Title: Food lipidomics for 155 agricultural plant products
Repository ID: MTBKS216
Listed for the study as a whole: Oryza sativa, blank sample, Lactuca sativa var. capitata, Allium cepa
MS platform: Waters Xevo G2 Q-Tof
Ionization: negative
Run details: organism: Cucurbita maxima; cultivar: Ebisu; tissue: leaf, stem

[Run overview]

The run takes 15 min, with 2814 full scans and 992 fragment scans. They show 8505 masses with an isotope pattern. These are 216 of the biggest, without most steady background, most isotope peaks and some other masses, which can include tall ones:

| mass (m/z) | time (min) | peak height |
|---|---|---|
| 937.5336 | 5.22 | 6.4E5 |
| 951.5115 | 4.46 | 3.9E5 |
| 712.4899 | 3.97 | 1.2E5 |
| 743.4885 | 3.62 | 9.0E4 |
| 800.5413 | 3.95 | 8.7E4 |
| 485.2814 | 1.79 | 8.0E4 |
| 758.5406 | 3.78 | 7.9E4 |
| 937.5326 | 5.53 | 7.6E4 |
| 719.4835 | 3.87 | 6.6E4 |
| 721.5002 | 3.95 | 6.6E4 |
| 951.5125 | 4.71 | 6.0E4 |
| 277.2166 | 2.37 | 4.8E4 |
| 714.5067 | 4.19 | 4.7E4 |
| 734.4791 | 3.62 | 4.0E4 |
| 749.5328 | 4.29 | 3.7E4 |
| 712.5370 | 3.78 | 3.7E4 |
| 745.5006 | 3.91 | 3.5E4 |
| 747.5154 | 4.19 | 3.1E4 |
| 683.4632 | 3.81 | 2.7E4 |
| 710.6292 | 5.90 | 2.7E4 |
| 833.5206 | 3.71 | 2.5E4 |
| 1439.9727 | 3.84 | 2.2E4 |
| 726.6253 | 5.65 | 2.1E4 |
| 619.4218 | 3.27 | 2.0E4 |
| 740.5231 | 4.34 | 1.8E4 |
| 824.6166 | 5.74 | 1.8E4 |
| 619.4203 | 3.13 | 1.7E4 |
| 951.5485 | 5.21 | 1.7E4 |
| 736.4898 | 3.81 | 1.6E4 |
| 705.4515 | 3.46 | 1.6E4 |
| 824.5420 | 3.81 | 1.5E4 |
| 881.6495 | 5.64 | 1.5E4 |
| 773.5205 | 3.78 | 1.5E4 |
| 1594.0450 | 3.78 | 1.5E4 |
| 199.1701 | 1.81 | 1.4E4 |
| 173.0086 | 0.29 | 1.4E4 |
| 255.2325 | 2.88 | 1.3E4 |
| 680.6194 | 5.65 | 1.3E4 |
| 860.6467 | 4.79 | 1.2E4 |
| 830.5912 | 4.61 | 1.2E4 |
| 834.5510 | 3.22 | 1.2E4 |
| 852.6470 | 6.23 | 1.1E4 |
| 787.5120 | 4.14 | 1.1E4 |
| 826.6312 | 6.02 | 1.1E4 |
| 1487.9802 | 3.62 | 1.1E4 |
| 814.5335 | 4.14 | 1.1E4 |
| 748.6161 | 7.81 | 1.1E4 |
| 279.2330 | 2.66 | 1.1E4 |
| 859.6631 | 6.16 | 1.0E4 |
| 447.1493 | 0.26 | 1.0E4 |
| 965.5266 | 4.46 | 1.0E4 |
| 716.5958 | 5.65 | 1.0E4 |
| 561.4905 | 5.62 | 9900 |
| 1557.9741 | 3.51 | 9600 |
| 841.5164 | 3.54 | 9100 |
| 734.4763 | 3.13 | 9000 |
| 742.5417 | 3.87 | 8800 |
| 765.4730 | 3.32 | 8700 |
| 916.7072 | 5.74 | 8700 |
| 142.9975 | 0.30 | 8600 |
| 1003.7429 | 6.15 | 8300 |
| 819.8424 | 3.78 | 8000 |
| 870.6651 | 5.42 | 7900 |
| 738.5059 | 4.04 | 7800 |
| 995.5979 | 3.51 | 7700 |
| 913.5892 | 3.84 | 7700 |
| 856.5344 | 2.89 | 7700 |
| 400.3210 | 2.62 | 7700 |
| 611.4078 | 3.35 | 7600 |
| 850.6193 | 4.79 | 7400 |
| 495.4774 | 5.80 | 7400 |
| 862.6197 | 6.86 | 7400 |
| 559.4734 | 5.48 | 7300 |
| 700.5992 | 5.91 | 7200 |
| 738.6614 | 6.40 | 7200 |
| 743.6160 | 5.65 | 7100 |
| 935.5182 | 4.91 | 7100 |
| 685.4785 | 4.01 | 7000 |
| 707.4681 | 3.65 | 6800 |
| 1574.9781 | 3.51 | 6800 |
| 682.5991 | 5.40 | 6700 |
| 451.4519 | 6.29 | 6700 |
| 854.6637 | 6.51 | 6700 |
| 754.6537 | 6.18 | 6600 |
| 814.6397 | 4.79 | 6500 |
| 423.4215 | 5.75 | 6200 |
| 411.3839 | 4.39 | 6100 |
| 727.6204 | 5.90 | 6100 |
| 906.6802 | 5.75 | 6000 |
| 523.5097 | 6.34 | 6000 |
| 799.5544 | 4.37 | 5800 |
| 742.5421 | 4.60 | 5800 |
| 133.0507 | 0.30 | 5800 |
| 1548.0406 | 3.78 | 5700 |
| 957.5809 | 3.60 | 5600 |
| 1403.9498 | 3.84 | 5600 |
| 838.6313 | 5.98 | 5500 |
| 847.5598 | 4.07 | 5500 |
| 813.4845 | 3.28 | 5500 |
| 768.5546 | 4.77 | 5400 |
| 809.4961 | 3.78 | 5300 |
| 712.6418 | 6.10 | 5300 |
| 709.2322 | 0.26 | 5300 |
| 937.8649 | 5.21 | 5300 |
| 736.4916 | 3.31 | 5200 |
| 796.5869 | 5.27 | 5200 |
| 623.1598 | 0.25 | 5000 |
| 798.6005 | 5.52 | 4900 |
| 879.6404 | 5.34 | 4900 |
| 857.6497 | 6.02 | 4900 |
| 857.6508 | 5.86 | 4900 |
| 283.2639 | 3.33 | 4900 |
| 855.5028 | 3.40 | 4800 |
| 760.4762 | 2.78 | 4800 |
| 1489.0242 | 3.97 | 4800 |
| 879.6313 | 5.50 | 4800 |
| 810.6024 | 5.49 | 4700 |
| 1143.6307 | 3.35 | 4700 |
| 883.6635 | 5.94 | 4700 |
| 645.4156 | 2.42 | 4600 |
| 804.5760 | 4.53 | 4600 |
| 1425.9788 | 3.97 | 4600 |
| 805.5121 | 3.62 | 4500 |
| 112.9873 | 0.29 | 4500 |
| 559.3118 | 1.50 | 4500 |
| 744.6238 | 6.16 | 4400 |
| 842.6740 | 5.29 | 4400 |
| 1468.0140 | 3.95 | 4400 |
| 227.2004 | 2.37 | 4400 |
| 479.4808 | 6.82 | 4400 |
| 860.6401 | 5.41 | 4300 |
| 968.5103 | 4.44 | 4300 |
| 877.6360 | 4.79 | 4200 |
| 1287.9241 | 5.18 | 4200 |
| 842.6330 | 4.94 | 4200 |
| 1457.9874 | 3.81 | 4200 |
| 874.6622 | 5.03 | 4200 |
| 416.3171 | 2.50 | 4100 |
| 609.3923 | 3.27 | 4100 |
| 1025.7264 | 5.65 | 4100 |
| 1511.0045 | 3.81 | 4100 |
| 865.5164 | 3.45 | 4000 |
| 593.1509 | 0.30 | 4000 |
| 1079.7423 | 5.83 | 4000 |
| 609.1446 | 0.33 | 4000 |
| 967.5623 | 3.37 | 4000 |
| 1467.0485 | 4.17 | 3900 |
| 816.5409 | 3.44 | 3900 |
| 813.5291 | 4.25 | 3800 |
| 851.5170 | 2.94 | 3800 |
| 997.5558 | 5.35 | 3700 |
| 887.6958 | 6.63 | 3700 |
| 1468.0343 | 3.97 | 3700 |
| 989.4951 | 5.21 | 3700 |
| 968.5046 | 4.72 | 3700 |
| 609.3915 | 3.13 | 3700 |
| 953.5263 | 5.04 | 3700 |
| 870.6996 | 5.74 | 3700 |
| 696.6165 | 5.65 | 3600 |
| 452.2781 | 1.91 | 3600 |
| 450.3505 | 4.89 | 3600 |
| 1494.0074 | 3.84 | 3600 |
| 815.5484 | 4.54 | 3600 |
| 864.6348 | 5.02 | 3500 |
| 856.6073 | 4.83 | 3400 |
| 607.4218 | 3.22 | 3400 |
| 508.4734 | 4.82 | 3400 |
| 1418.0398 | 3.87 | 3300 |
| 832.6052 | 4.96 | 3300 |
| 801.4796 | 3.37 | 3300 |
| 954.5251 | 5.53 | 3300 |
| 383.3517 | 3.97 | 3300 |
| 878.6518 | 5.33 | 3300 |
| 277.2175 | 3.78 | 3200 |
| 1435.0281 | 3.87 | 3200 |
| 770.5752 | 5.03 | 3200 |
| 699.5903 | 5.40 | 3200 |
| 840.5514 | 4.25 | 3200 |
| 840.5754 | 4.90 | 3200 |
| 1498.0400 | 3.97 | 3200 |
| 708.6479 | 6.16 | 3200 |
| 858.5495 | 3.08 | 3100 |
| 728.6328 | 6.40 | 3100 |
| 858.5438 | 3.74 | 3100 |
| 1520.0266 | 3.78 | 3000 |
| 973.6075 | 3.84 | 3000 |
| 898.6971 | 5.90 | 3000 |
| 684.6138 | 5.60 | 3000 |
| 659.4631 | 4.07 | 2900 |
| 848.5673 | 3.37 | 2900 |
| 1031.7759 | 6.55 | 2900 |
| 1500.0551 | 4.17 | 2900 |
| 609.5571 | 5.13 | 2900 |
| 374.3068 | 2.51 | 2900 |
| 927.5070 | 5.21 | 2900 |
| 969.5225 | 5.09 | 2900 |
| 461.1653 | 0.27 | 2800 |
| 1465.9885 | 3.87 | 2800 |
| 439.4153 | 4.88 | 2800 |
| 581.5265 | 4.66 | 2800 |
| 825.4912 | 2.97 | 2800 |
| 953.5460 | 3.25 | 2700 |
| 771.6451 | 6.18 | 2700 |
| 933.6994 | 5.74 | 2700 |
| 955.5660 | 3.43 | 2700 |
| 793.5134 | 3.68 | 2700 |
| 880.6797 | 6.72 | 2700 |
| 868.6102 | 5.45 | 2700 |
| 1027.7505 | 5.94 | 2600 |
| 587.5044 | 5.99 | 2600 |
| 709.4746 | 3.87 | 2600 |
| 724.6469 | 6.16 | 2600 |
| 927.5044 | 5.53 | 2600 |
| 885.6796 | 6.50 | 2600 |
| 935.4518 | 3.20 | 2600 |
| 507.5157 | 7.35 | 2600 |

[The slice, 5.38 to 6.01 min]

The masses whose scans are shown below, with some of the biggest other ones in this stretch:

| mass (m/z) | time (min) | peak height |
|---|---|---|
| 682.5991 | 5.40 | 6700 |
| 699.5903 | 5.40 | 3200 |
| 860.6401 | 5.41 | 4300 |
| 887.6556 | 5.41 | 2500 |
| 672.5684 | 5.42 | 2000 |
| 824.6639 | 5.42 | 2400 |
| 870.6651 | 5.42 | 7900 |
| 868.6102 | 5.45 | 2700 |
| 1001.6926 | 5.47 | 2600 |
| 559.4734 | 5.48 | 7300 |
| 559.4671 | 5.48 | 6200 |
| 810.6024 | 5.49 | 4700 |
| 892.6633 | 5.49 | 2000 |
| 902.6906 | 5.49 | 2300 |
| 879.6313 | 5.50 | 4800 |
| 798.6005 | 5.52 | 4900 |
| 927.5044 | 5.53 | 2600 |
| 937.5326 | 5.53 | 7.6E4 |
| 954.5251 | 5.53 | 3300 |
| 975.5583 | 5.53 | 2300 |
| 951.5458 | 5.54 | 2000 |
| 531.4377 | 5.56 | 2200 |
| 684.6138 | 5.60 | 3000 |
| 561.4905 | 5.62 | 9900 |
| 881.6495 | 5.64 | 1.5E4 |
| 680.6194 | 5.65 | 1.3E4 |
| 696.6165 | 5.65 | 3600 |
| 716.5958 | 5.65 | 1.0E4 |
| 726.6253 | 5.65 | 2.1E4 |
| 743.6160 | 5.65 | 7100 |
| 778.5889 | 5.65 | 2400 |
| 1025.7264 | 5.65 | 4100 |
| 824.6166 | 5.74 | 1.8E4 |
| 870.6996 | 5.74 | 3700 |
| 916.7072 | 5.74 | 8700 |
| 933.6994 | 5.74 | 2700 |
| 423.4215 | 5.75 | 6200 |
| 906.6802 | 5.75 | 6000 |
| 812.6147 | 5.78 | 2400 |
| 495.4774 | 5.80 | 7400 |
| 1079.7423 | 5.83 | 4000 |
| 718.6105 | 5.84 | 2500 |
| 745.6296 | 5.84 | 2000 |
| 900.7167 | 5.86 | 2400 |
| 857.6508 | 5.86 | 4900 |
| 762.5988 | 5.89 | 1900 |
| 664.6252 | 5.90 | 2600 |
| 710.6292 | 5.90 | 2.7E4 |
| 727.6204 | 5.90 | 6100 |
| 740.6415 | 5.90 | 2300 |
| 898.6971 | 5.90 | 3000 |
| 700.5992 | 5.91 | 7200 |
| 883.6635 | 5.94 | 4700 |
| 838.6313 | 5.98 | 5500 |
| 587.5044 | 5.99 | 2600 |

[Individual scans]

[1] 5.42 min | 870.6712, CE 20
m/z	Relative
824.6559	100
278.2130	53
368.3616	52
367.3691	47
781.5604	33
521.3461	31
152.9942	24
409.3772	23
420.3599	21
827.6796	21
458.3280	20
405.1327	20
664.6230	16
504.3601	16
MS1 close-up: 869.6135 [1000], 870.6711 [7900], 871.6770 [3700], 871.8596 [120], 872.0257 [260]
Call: Tentative composition C49H92NO11-. Estimated probability 0.52.
Assigned peaks: 278.2130 = C17H28NO2-; 458.3280 = C28H44NO4-; 664.6230 = C42H82NO4-; 824.6559 = C48H90NO9-

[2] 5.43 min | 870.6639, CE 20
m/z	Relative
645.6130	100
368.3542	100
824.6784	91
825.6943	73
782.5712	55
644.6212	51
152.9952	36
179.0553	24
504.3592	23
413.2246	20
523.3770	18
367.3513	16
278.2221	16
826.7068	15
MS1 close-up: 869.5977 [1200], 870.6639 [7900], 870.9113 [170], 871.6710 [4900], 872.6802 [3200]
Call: Ion formula C49H92NO11-; adduct and structure open. This scan alone may not settle the call. Estimated probability 0.95.
Assigned peaks: 179.0553 = C6H11O6-; 368.3542 = C23H46NO2-; 644.6212 = C39H82NO5-; 645.6130 = C43H81O3-; 782.5712 = C44H80NO10-

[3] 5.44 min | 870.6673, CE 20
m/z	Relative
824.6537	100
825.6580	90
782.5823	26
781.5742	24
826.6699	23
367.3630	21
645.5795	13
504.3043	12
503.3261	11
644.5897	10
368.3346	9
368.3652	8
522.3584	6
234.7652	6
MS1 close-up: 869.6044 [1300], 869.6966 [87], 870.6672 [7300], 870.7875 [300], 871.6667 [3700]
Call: Tentative composition C49H92NO11-. Estimated probability 0.61.
Assigned peaks: 368.3346 = C26H42N-; 503.3261 = C26H47O9-; 522.3584 = C26H52NO9-; 645.5795 = C42H77O4-; 781.5742 = C45H81O10-; 782.5823 = C44H80NO10-; 824.6537 = C48H90NO9-; 826.6699 = C48H92NO9-

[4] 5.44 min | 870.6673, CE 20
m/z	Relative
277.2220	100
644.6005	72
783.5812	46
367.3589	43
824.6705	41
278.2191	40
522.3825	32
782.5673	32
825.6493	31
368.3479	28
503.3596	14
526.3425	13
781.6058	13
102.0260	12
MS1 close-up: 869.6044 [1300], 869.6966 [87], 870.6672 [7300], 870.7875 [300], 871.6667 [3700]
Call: Ion formula C49H92NO11-; adduct and structure open. This scan alone may not settle the call. Estimated probability 0.95.
Assigned peaks: 367.3589 = C24H47O2-; 503.3596 = C27H51O8-; 522.3825 = C30H52NO6-; 526.3425 = C28H48NO8-; 644.6005 = C42H78NO3-; 825.6493 = C48H89O10-

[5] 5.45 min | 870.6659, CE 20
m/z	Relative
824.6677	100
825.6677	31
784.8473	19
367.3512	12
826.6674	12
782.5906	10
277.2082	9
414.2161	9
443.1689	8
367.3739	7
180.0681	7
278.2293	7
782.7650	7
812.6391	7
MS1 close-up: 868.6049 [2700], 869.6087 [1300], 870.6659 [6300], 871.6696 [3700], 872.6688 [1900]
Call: Tentative composition C49H92NO11-. Estimated probability 0.80.
Assigned peaks: 180.0681 = C9H10NO3-; 414.2161 = C20H32NO8-; 782.5906 = C48H80NO7-; 824.6677 = C48H90NO9-; 826.6674 = C48H92NO9-

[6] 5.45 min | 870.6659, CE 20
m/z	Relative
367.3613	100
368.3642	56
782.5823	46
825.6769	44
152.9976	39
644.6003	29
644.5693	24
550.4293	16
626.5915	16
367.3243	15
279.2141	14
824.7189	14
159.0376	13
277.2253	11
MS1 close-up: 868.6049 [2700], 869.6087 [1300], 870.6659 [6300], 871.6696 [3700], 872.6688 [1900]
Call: Ion formula C49H92NO11-; adduct and structure open. This scan alone may not settle the call. Estimated probability 0.95.
Assigned peaks: 367.3613 = C24H47O2-; 550.4293 = C29H60NO8-; 626.5915 = C42H76NO2-; 644.6003 = C42H78NO3-; 782.5823 = C44H80NO10-

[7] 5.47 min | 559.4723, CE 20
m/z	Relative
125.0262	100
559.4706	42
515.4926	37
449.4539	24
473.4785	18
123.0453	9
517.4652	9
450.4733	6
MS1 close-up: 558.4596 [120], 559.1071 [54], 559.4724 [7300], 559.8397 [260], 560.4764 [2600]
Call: Ion formula C36H63O4-; adduct and structure open. This scan alone may not settle the call. Some main peaks are unassigned, so the spectrum may be mixed.

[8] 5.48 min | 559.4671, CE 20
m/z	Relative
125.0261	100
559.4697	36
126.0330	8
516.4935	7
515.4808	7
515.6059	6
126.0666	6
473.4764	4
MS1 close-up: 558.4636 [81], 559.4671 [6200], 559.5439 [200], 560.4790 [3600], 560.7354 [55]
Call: Ion formula C36H63O4-; adduct and structure open. This scan alone may not settle the call. Some main peaks are unassigned, so the spectrum may be mixed.

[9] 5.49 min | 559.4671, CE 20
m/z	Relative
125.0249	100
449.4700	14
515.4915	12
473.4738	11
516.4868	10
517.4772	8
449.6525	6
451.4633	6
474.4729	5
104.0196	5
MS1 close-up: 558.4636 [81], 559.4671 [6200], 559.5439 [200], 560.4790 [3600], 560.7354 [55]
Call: Likely formula C36H64O4 ([M-H]-, ion C36H63O4-). This scan alone may not settle the call. Estimated probability 0.90.
Assigned peaks: 125.0249 = C6H5O3-; 473.4738 = C33H61O-
Possible structures for C36H64O4 [M-H]- (probability): CCCCCCCCCCCCCCCCCCCCCCCCCCCCCC(=O)c1c(O)cc(O)cc1O (in silico), p=0.17; other, p=0.83

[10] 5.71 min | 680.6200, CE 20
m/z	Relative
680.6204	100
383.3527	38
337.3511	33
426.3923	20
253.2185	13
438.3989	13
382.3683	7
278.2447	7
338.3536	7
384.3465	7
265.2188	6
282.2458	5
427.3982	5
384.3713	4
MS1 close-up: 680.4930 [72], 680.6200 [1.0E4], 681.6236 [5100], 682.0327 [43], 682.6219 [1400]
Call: Likely formula C42H83NO5 ([M-H]-, ion C42H82NO5-). Estimated probability 0.96. Class: Sphingolipids.
Assigned peaks: 253.2185 = C16H29O2-; 265.2188 = C17H29O2-; 282.2458 = C17H32NO2-; 382.3683 = C24H48NO2-; 383.3527 = C24H47O3-; 384.3465 = C23H46NO3-; 426.3923 = C26H52NO3-; 438.3989 = C27H52NO3-; 680.6204 = C42H82NO5- (precursor)

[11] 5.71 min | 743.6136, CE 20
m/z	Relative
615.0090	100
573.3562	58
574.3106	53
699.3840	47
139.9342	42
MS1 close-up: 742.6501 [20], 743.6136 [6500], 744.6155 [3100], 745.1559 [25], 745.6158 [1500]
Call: Appears at about the same time as scan 10, and together they fit one molecule, C42H83NO5, as [M-H]- there and [M+NO3]- here. Without that clue: Tentative composition C47H83O6-. This scan alone may not settle the call. Some main peaks are unassigned, so the spectrum may be mixed.

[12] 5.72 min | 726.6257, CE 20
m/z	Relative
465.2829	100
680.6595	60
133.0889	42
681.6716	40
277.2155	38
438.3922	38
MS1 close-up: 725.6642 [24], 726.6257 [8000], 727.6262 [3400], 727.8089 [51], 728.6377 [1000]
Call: Comes out with scan 10, and the two masses fit one molecule, C42H83NO5, as [M-H]- there and [M+HCOO]- here. So this ion is probably C43H84NO7-.

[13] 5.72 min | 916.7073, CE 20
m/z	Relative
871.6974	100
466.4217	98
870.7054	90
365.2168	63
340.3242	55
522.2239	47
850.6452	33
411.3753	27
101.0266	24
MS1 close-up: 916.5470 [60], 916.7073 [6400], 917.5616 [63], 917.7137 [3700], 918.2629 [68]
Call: Ion formula C51H98NO12-; adduct and structure open. Estimated probability 0.97.
Assigned peaks: 340.3242 = C21H42NO2-; 365.2168 = C17H33O8-; 466.4217 = C29H56NO3-; 850.6452 = C49H88NO10-; 870.7054 = C50H96NO10-

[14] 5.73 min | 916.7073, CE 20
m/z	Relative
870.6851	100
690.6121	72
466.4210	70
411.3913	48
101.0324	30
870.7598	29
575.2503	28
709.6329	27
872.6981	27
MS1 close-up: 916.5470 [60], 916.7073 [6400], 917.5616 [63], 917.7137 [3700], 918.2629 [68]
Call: Ion formula C51H98NO12-; adduct and structure open. This scan alone may not settle the call. Estimated probability 0.98.
Assigned peaks: 466.4210 = C29H56NO3-; 709.6329 = C44H85O6-

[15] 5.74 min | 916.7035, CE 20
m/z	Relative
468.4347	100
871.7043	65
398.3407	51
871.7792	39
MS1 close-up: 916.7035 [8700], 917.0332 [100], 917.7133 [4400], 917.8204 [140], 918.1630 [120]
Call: Ion formula C51H98NO12-; adduct and structure open. This scan alone may not settle the call. Estimated probability 0.95.
Assigned peaks: 398.3407 = C27H44NO-

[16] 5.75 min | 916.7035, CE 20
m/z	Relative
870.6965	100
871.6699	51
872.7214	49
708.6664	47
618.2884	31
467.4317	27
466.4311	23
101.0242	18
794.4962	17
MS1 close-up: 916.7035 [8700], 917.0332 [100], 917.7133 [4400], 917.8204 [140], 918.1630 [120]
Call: Ion formula C51H98NO12-; adduct and structure open. This scan alone may not settle the call. Estimated probability 0.97.
Assigned peaks: 101.0242 = C4H5O3-; 466.4311 = C29H56NO3-; 708.6664 = C48H86NO2-; 870.6965 = C50H96NO10-; 872.7214 = C50H98NO10-

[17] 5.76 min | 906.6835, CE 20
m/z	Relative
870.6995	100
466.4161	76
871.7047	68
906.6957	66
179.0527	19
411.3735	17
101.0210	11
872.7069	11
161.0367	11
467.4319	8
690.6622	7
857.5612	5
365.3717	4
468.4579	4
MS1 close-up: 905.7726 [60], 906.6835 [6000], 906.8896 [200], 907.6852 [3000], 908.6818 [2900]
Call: Appears at about the same time as scan 13, and the two masses fit one molecule, C50H97NO10, as [M+HCOO]- there and [M+Cl]- here. Tentatively the lipid HexCer 44:1;O4 (C50H97NO10, [M+Cl]-). This scan alone may not settle the call. Estimated probability 0.51.
Assigned peaks: 161.0367 = C7H10ClO2-; 411.3735 = C27H52Cl-; 466.4161 = C30H57ClN-; 468.4579 = C33H58N-; 870.6995 = C50H96NO10-

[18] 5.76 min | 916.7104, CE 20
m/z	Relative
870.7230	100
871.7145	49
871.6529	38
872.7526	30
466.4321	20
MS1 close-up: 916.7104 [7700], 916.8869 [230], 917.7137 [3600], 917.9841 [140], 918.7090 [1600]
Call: Elutes with scan 17, and together they fit one molecule, C50H97NO10, as [M+Cl]- there and [M+HCOO]- here. The ion is then C51H98NO12-.

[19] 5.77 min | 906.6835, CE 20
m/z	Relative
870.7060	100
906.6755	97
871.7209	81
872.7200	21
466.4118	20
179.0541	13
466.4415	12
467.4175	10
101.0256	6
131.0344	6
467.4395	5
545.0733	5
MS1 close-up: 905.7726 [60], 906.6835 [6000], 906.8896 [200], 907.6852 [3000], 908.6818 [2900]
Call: Elutes with scan 13, and the two masses fit one molecule, C50H97NO10, as [M+HCOO]- there and [M+Cl]- here. Tentatively the lipid HexCer 44:1;O4 (C50H97NO10, [M+Cl]-). This scan alone may not settle the call. Estimated probability 0.51.
Assigned peaks: 101.0256 = C4H5O3-; 131.0344 = C5H7O4-; 179.0541 = C6H11O6-; 466.4415 = C33H56N-; 467.4395 = C31H60Cl-; 870.7060 = C50H96NO10-; 906.6755 = C50H97ClNO10- (precursor)

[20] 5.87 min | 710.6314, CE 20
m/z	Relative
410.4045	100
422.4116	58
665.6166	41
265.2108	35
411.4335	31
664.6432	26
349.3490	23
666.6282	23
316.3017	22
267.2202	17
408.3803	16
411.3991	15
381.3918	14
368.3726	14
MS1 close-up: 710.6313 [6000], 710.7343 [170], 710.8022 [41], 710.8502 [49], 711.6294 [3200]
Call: Ion formula C43H84NO6-; adduct and structure open. This scan alone may not settle the call. Some main peaks are unassigned, so the spectrum may be mixed.

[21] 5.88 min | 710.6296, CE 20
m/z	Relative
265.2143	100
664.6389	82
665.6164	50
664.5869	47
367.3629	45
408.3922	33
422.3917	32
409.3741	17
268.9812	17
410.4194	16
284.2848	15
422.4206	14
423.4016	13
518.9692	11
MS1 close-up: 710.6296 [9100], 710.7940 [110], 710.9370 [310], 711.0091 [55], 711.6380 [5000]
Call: Ion formula C43H84NO6-; adduct and structure open. This scan alone may not settle the call.

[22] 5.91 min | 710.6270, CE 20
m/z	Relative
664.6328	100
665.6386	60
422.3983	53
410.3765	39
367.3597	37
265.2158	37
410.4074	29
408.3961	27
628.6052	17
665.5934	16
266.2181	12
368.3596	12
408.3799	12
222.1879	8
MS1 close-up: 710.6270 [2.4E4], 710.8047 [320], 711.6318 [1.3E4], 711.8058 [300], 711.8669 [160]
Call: Ion formula C43H84NO6-; adduct and structure open. Estimated probability 0.94.
Assigned peaks: 222.1879 = C14H24NO-; 265.2158 = C17H29O2-; 367.3597 = C24H47O2-; 408.3799 = C26H50NO2-; 422.3983 = C27H52NO2-; 628.6052 = C42H78NO2-

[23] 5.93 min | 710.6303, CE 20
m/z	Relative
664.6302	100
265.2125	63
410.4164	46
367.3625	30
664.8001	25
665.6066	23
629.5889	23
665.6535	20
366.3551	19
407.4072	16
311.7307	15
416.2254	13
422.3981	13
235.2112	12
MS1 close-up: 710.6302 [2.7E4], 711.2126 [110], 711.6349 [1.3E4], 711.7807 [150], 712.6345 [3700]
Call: Tentative composition C43H84NO6-.

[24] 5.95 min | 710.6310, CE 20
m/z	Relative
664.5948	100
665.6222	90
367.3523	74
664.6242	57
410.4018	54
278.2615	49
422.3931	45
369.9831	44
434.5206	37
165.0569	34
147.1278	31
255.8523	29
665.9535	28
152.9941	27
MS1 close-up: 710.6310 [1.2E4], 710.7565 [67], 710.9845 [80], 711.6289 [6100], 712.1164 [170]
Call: Tentative composition C43H84NO6-. Some main peaks are unassigned, so the spectrum may be mixed.

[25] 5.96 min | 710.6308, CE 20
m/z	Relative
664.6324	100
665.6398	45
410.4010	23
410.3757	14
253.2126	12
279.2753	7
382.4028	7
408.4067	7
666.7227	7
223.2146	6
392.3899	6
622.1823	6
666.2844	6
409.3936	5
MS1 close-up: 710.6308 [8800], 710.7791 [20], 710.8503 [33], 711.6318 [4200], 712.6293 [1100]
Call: Ion formula C43H84NO6-; adduct and structure open.

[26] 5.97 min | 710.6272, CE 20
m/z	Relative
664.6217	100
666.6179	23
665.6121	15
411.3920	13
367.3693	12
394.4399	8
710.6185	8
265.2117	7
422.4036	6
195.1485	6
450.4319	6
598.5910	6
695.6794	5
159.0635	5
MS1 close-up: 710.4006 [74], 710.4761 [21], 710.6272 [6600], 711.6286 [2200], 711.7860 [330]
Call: Tentative composition C43H84NO6-. Estimated probability 0.80.
Assigned peaks: 394.4399 = C27H56N-; 422.4036 = C27H52NO2-; 450.4319 = C29H56NO2-; 598.5910 = C41H76NO-; 664.6217 = C42H82NO4-; 665.6121 = C42H81O5-

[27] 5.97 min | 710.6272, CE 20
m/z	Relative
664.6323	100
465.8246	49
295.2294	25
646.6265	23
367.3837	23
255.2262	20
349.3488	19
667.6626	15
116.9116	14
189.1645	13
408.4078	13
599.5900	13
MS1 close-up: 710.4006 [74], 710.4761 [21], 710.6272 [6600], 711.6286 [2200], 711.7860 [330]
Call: Ion formula C43H84NO6-; adduct and structure open. This scan alone may not settle the call.

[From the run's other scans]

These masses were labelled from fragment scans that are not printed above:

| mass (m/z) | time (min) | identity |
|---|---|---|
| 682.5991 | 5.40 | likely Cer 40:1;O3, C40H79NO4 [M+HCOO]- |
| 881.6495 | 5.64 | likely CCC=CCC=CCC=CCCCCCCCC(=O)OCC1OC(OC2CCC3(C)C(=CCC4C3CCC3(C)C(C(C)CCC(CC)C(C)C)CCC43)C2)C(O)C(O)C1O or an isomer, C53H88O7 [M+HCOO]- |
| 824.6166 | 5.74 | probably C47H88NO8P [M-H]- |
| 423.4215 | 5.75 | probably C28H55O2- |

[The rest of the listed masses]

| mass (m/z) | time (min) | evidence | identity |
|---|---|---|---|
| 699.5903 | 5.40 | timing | probably [M+NO3]- of the molecule that gives 682.5991 (likely Cer 40:1;O3) |
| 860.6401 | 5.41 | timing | probably [M+Cl]- of the molecule that gives 870.6651 (tentatively C48H91NO9) |
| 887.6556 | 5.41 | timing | probably [M+NO3]- of the molecule that gives 870.6651 (tentatively C48H91NO9) |
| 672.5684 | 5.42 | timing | probably [M+Cl]- of the molecule that gives 682.5991 (likely Cer 40:1;O3) |
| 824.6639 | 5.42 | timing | probably [M-H]- of the molecule that gives 870.6651 (tentatively C48H91NO9) |
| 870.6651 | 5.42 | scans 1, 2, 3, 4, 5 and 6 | tentatively C49H92NO11-, which with 824.6639, 860.6401 and 887.6556 fits [M+HCOO]- of C48H91NO9 |
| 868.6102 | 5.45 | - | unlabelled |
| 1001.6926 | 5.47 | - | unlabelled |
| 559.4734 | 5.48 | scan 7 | probably C36H63O4- (the spectrum may be mixed) |
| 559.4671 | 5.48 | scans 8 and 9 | probably C36H64O4 [M-H]- |
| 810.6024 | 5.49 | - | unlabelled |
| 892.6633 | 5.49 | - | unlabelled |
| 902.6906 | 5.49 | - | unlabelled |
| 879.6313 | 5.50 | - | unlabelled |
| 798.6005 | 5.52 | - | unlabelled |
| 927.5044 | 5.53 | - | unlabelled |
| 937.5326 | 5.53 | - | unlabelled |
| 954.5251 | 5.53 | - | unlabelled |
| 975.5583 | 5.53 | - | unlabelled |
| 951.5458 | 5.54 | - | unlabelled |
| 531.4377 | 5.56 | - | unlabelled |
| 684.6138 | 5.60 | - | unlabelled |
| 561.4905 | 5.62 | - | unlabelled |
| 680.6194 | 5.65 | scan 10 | probably C42H83NO5 [M-H]- |
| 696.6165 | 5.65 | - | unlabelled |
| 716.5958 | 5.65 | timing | probably [M+Cl]- of the molecule that gives 680.6194 (C42H83NO5) |
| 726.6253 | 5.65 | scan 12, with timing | probably [M+HCOO]- of the molecule that gives 680.6194 (C42H83NO5) |
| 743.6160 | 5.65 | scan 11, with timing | tentatively C47H83O6- (the spectrum may be mixed), though it may just be [M+NO3]- of the molecule that gives 680.6194 (C42H83NO5) |
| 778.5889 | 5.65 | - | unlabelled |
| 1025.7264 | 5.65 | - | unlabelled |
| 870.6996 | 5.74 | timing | probably [M-H]- of the molecule that gives 906.6802 (tentatively HexCer 44:1;O4) |
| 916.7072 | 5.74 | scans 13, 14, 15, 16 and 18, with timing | probably [M+HCOO]- of the molecule that gives 906.6802 (tentatively HexCer 44:1;O4) |
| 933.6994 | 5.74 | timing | probably [M+NO3]- of the molecule that gives 906.6802 (tentatively HexCer 44:1;O4) |
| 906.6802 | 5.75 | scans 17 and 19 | tentatively HexCer 44:1;O4, C50H97NO10 [M+Cl]- |
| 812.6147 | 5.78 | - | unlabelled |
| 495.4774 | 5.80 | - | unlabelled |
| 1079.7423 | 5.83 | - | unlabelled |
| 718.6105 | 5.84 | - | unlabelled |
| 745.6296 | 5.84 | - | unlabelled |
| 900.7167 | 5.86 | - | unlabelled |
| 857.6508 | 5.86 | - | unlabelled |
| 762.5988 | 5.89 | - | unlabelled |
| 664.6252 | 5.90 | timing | probably [M-H]- of the molecule that gives 710.6292 (C42H83NO4) |
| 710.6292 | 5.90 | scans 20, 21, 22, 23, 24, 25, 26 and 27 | probably C43H84NO6- (the spectrum may be mixed), which with 664.6252, 700.5992 and 727.6204 fits [M+HCOO]- of C42H83NO4 |
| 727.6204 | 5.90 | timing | probably [M+NO3]- of the molecule that gives 710.6292 (C42H83NO4) |
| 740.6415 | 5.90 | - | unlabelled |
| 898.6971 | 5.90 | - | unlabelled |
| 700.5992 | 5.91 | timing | probably [M+Cl]- of the molecule that gives 710.6292 (C42H83NO4) |
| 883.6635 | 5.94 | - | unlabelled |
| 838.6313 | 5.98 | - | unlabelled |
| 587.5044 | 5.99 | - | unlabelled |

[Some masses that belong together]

- At 5.40 min, 3 masses probably come from one molecule, likely Cer 40:1;O3 (C40H79NO4): 682.5991 [M+HCOO]-, 672.5684 [M+Cl]- and 699.5903 [M+NO3]-.
- At 5.42 min, 4 masses probably come from one molecule, C48H91NO9: 870.6651 [M+HCOO]-, 824.6639 [M-H]-, 860.6401 [M+Cl]- and 887.6556 [M+NO3]-.
- At 5.65 min, 3 masses probably come from one molecule, C42H83NO5: 680.6194 [M-H]-, 726.6253 [M+HCOO]- and 716.5958 [M+Cl]-.
- At 5.75 min, 4 masses probably come from one molecule, tentatively HexCer 44:1;O4 (C50H97NO10): 906.6802 [M+Cl]-, 870.6996 [M-H]-, 916.7072 [M+HCOO]- and 933.6994 [M+NO3]-.
- At 5.90 min, 4 masses probably come from one molecule, C42H83NO4: 710.6292 [M+HCOO]-, 664.6252 [M-H]-, 700.5992 [M+Cl]- and 727.6204 [M+NO3]-.